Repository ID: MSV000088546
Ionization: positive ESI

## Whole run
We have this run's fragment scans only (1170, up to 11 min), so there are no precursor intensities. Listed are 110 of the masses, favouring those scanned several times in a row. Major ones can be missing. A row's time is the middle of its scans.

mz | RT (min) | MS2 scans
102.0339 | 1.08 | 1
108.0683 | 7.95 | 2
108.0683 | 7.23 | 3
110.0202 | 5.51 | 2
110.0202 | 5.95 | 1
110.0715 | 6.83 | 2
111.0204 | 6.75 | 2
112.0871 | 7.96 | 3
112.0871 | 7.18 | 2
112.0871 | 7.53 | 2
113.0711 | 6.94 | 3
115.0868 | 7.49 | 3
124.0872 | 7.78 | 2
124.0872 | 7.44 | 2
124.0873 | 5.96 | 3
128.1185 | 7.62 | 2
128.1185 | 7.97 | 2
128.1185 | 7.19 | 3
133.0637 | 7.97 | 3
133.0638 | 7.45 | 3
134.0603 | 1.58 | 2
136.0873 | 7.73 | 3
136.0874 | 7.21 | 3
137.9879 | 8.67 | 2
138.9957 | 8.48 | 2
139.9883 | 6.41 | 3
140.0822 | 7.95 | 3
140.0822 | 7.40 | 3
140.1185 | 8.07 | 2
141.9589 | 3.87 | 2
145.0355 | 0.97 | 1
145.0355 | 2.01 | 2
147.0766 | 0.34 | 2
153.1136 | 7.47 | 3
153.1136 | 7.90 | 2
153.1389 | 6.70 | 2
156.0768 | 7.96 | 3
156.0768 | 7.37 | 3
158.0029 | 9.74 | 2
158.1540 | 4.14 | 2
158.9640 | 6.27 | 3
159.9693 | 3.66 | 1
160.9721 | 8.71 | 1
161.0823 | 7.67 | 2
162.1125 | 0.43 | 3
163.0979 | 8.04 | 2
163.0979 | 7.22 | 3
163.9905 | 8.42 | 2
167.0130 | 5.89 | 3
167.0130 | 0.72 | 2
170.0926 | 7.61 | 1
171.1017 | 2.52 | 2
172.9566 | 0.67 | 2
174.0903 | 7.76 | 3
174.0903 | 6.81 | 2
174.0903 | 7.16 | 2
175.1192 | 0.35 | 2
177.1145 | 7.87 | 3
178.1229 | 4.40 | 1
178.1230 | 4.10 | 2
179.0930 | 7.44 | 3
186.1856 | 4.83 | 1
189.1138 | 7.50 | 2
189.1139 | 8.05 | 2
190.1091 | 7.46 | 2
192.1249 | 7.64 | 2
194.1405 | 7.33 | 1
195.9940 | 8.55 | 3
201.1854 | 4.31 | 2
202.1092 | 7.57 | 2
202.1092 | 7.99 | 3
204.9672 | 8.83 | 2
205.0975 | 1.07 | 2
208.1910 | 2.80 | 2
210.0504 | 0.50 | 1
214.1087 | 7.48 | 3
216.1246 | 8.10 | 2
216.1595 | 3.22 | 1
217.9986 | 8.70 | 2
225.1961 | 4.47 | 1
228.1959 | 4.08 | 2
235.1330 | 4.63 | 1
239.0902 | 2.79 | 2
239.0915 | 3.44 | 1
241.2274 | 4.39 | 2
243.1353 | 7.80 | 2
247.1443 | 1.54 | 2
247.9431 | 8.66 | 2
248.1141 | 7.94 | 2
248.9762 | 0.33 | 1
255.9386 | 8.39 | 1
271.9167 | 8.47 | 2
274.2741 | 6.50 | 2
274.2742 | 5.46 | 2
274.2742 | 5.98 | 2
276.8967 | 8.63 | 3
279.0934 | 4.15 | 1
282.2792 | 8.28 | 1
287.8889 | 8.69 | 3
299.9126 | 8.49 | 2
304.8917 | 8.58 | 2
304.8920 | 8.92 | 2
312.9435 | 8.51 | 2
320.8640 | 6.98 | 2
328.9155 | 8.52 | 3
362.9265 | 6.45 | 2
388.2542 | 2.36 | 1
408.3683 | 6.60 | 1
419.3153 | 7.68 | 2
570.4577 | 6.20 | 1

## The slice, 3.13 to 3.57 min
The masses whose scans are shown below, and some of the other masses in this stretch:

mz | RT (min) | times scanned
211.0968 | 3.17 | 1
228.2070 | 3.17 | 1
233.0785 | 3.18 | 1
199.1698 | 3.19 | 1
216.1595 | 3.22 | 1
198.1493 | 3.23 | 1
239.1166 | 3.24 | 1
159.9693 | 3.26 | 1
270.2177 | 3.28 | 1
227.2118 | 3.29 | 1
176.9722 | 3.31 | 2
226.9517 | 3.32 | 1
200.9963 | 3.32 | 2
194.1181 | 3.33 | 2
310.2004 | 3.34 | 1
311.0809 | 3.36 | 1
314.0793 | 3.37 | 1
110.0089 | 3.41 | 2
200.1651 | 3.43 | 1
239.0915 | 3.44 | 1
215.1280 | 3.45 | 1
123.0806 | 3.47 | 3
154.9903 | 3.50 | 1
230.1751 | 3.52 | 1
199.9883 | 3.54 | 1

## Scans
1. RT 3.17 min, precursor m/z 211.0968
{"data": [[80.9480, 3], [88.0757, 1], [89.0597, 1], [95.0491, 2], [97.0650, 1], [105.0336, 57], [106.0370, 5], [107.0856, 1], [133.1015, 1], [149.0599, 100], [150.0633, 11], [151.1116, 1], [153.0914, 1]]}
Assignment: [M+H]+ of C11H14O4, probably 2-(2-Hydroxyethoxy)ethyl benzoate, O=C(OCCOCCO)c1ccccc1. Confidence 0.76. Likely class: Benzene and substituted derivatives.
Peak assignments:
- m/z 105.0336 C7H5O+ benzoyl
- m/z 149.0599 C9H9O2+ loss of C2H6O2
Structure candidates for C11H14O4 [M+H]+, most likely first:
- 76% 2-(2-Hydroxyethoxy)ethyl benzoate, O=C(OCCOCCO)c1ccccc1
- 24% something else

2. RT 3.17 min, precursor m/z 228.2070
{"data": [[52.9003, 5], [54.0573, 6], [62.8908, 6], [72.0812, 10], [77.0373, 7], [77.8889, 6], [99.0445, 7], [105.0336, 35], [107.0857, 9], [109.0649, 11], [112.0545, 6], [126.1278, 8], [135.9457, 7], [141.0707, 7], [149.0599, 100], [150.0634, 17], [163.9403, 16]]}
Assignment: Best ion formula, uncertain: C12H26N3O+. This scan alone may not settle the call. Much of the strong signal is not assigned to this ion.

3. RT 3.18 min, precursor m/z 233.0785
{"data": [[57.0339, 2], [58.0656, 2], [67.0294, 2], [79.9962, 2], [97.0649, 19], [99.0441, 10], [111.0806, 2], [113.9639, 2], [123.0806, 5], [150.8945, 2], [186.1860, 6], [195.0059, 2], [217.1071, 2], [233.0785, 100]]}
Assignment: Appears at about the same time as scan 1, and together they fit one molecule, C11H14O4, as [M+H]+ there and [M+Na]+ here. That would make the ion C11H14NaO4+.
Peak assignments:
- m/z 57.0339 C3H5O+ loss of C8H9NaO3
- m/z 97.0649 C6H9O+ loss of C5H5NaO3
- m/z 99.0441 C5H7O2+ loss of C6H7NaO2
- m/z 111.0806 C7H11O+ loss of C4H3NaO3
- m/z 123.0806 C8H11O+ loss of C3H3NaO3
- m/z 233.0785 C11H14NaO4+ (precursor)
Structure candidates for C11H14O4 [M+Na]+, most likely first:
- 32% Dimethyl carbate, COC(=O)C1C2C=CC(C2)C1C(=O)OC
- 68% something else

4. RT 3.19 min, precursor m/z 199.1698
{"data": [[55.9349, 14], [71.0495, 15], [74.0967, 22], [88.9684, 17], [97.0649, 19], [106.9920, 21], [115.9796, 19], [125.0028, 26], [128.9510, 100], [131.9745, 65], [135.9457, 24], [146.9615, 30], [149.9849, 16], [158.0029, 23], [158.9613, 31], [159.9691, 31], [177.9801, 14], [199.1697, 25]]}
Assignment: Likely formula C12H22O2 ([M+H]+, ion C12H23O2+). Much of the strong signal is not assigned to this ion.

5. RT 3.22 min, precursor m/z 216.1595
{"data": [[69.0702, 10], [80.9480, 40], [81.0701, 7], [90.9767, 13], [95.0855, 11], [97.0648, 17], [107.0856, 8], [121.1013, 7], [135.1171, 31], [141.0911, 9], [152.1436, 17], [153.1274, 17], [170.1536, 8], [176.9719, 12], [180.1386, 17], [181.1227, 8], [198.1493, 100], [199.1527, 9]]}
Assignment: Likely formula C11H21NO3 ([M+H]+, ion C11H22NO3+). Confidence 0.86.
Peak assignments:
- m/z 69.0702 C5H9+ loss of C6H13NO3
- m/z 81.0701 C6H9+ loss of C5H13NO3
- m/z 95.0855 C7H11+ loss of C4H11NO3
- m/z 97.0648 C6H9O+ loss of C5H13NO2
- m/z 107.0856 C8H11+
- m/z 121.1013 C9H13+
- m/z 135.1171 C10H15+
- m/z 141.0911 C8H13O2+ loss of C3H9NO
- m/z 152.1436 C10H18N+ loss of CH2O2 + H2O
- m/z 153.1274 C10H17O+ loss of CH5NO2
- m/z 170.1536 C10H20NO+ loss of CH2O2
- m/z 180.1386 C11H18NO+ loss of 2 H2O
- m/z 181.1227 C11H17O2+ loss of H2O + NH3
- m/z 198.1493 C11H20NO2+ loss of H2O
Structure candidates for C11H21NO3 [M+H]+, most likely first:
- 17% 11-amino-11-oxoundecanoic acid, NC(=O)CCCCCCCCCC(=O)O (in silico)
- 83% something else

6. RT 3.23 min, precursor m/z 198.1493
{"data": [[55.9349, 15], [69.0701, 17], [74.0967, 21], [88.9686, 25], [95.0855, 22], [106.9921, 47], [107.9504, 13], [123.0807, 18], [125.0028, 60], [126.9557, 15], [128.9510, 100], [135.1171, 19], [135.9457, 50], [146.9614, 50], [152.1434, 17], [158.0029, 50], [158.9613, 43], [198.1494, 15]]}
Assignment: Elutes with scan 5, and the two masses fit one molecule, C11H21NO3, as [M+H]+ there and [M+H-H2O]+ here. That would make the ion C11H20NO2+.

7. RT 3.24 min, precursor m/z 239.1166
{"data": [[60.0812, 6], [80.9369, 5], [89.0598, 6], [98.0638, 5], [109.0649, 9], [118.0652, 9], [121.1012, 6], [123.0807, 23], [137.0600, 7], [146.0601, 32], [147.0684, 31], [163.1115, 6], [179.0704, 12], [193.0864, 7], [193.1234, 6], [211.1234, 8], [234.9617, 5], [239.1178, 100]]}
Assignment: Fragments with one fitting formula: 123.0807 C8H11O+, 121.1012 C9H13+, 118.0652 C8H8N+, 109.0649 C7H9O+, 89.0598 C4H9O2+, 60.0812 C3H10N+. Often a marker: 89.0598 (polyethylene glycol unit); isomers are possible. No confident formula. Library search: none.

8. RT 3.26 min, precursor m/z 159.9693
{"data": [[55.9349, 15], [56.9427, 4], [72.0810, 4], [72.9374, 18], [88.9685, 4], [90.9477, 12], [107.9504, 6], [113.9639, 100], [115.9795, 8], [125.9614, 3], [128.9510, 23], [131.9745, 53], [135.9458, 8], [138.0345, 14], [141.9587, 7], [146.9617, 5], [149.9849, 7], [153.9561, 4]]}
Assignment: Likely inorganic or metal-containing ion. Confidence 0.80.

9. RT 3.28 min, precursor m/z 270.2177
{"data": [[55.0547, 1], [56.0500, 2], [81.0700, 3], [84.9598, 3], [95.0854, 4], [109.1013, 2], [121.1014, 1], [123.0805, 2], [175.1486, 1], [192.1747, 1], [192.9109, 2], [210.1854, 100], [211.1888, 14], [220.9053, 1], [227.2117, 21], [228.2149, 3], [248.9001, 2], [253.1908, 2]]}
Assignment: Likely formula C14H27N3O2 ([M+H]+, ion C14H28N3O2+). Confidence 0.90.
Peak assignments:
- m/z 95.0854 C7H11+ loss of C7H17N3O2
- m/z 210.1854 C13H24NO+ loss of CH4N2O
- m/z 227.2117 C13H27N2O+ loss of HNCO

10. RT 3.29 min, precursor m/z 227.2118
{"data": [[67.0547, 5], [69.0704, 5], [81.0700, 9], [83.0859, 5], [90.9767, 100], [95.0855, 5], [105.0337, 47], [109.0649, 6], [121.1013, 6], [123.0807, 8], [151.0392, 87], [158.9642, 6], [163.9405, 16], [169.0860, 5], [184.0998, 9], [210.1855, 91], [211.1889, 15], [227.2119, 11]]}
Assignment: Best ion formula, uncertain: C13H27N2O+. This scan alone may not settle the call. Much of the strong signal is not assigned to this ion.

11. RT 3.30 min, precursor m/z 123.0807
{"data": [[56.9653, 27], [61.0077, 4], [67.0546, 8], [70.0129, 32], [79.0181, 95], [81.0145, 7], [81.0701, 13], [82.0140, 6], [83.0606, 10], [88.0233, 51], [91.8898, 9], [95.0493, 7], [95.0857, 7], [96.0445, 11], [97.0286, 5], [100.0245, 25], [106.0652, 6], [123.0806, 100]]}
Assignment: Likely formula C8H10O ([M+H]+, ion C8H11O+).

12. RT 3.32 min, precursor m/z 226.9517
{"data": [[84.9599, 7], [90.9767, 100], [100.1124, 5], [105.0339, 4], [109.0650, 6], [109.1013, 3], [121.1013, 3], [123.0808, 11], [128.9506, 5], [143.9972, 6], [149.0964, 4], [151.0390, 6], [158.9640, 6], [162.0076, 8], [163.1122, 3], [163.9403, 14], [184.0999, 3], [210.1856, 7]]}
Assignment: Likely salt cluster ion. This scan alone may not settle the call. Confidence 0.92.

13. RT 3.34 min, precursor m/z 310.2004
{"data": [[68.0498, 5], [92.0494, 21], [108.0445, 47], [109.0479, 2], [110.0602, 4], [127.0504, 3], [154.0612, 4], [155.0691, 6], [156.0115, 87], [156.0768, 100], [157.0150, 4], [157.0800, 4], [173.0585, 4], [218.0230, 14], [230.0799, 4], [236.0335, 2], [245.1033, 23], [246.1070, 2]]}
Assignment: Best ion formula, uncertain: C17H28NO4+. This scan alone may not settle the call.

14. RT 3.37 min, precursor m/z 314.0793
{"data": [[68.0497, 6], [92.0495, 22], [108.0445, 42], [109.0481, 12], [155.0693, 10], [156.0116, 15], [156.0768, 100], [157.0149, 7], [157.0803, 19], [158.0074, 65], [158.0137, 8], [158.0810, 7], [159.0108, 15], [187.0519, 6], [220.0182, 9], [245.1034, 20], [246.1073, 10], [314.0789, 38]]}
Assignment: Fragments with one fitting formula: 156.0768 C6H10N3O2+, 108.0445 C6H6NO+, 92.0495 C6H6N+, 68.0497 C4H6N+. No confident formula. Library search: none.

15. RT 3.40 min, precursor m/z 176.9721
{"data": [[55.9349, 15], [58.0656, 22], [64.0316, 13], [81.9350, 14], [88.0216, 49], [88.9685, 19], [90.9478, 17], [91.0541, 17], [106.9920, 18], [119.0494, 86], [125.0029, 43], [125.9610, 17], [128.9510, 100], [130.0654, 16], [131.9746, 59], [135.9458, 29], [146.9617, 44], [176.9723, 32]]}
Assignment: Reads as iron adduct ion (FeC3H7NO4+). Confidence 0.95.

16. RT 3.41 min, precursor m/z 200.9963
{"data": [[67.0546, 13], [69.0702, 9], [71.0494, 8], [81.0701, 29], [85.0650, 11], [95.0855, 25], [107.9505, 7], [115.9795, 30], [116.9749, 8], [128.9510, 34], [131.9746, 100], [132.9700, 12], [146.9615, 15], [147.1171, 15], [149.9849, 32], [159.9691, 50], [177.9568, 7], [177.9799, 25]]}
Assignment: Likely inorganic or metal-containing ion. Confidence 0.80.

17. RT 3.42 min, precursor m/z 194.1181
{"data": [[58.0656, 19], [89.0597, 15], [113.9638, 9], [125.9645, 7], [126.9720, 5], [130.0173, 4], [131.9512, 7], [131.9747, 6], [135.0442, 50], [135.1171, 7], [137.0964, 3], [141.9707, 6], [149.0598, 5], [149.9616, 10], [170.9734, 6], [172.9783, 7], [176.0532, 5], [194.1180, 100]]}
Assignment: Best ion formula, uncertain: C11H16NO2+. Confidence 0.66.
Peak assignments:
- m/z 58.0656 C3H8N+ loss of C8H8O2
- m/z 135.0442 C8H7O2+ loss of C3H9N
- m/z 135.1171 C10H15+ loss of CHNO2
- m/z 137.0964 C9H13O+ loss of C2H3NO
- m/z 149.0598 C9H9O2+ loss of C2H7N
- m/z 194.1180 C11H16NO2+ (precursor)
Structure candidates for C11H16NO2 [M]+, most likely first:
- 47% (3-carboxyphenyl)methyl-trimethylazanium, C[N+](C)(C)Cc1cccc(C(=O)O)c1
- 5% (4-carboxyphenyl)methyl-trimethylazanium, C[N+](C)(C)Cc1ccc(C(=O)O)cc1
- 48% something else

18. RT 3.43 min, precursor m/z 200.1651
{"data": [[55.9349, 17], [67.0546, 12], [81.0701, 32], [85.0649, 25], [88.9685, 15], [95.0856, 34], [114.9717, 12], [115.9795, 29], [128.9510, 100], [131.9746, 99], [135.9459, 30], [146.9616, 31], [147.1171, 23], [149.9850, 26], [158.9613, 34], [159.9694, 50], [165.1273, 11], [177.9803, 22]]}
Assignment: Best ion formula, uncertain: C11H22NO2+. This scan alone may not settle the call. Much of the strong signal is not assigned to this ion.

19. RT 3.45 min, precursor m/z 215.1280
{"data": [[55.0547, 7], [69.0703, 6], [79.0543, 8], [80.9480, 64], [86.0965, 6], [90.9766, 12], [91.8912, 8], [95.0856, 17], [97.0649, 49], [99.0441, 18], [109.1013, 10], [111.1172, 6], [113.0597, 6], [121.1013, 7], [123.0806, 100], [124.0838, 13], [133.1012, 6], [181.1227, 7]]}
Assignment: Likely formula C11H18O4 ([M+H]+, ion C11H19O4+). Confidence 0.81.
Peak assignments:
- m/z 55.0547 C4H7+ loss of C7H12O4
- m/z 69.0703 C5H9+ loss of C6H10O4
- m/z 79.0543 C6H7+ loss of C5H12O4
- m/z 95.0856 C7H11+ loss of C4H8O4
- m/z 97.0649 C6H9O+ loss of C5H10O3
- m/z 99.0441 C5H7O2+ loss of C6H12O2
- m/z 109.1013 C8H13+ loss of C3H6O4
- m/z 111.1172 C8H15+ loss of C3H4O4
- m/z 113.0597 C6H9O2+ loss of C5H10O2
- m/z 121.1013 C9H13+ loss of C2H6O4
- m/z 123.0806 C8H11O+ loss of C3H8O3
- m/z 133.1012 C10H13+
Structure candidates for C11H18O4 [M+H]+, most likely first:
- 13% COC1OC2(C)CC3CCCCC31OO2
- 87% something else

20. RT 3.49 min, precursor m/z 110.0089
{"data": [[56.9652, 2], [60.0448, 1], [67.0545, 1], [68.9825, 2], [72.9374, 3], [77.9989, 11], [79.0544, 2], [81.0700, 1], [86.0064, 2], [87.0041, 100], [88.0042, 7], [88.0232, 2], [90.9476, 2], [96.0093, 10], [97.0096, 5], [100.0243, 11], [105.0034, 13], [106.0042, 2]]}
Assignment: Reads as magnesium adduct ion (MgC3H4NO2+). Confidence 0.94.

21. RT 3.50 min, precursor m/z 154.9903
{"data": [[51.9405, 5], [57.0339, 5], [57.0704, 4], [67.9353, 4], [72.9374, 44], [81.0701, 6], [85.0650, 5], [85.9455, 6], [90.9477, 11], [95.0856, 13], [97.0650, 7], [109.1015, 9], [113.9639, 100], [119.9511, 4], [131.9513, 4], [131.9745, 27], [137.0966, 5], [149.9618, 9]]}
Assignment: Likely inorganic or metal-containing ion. Confidence 0.80.

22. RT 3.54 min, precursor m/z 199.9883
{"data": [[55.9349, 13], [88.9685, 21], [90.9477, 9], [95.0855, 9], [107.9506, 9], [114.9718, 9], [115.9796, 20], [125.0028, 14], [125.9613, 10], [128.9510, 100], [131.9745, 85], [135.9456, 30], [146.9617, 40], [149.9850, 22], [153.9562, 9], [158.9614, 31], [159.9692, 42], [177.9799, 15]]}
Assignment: Likely inorganic or metal-containing ion. Confidence 0.80.

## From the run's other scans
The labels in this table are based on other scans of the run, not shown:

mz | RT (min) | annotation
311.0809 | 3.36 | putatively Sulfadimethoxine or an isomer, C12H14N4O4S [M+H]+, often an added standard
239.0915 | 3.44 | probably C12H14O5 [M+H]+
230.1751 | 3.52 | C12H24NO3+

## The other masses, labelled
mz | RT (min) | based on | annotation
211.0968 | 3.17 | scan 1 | likely 2-(2-Hydroxyethoxy)ethyl benzoate, C11H14O4 [M+H]+, usually a lab contaminant
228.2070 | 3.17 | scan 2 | tentatively C12H26N3O+ (the spectrum may be mixed)
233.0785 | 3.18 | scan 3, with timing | probably [M+Na]+ of the molecule that gives 211.0968 (likely 2-(2-Hydroxyethoxy)ethyl benzoate), usually a lab contaminant
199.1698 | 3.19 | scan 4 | probably C12H22O2 [M+H]+ (the spectrum may be mixed)
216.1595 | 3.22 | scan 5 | probably C11H21NO3 [M+H]+
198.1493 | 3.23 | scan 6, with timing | probably [M+H-H2O]+ of the molecule that gives 216.1595 (C11H21NO3)
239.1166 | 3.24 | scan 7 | not assigned
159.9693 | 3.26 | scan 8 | probably an inorganic or metal-containing ion
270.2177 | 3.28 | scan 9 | probably C14H27N3O2 [M+H]+
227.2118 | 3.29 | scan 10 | tentatively C13H27N2O+ (the spectrum may be mixed)
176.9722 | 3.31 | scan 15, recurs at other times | probably an iron adduct ion (perhaps background, or a peak's tail)
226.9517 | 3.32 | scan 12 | probably a salt cluster ion
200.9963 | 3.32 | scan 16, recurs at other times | probably an inorganic or metal-containing ion (perhaps background, or a peak's tail)
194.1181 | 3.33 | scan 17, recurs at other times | tentatively C11H16NO2+ (perhaps background, or a peak's tail)
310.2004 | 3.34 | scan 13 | tentatively C17H28NO4+
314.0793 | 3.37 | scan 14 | not assigned
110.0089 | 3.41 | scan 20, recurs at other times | probably a magnesium adduct ion (perhaps background, or a peak's tail)
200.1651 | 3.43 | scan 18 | tentatively C11H22NO2+ (the spectrum may be mixed)
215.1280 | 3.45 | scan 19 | probably C11H18O4 [M+H]+
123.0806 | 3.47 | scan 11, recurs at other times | probably C8H10O [M+H]+ (perhaps background, or a peak's tail)
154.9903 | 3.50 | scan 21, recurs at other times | probably an inorganic or metal-containing ion (perhaps background, or a peak's tail)
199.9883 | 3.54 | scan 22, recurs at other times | probably an inorganic or metal-containing ion (perhaps background, or a peak's tail)

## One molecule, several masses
- At 3.17 min, 2 masses probably come from one molecule, likely 2-(2-Hydroxyethoxy)ethyl benzoate (C11H14O4), usually a lab contaminant: 211.0968 [M+H]+ and 233.0785 [M+Na]+.
- At 3.22 min, 2 masses probably come from one molecule, C11H21NO3: 216.1595 [M+H]+ and 198.1493 [M+H-H2O]+.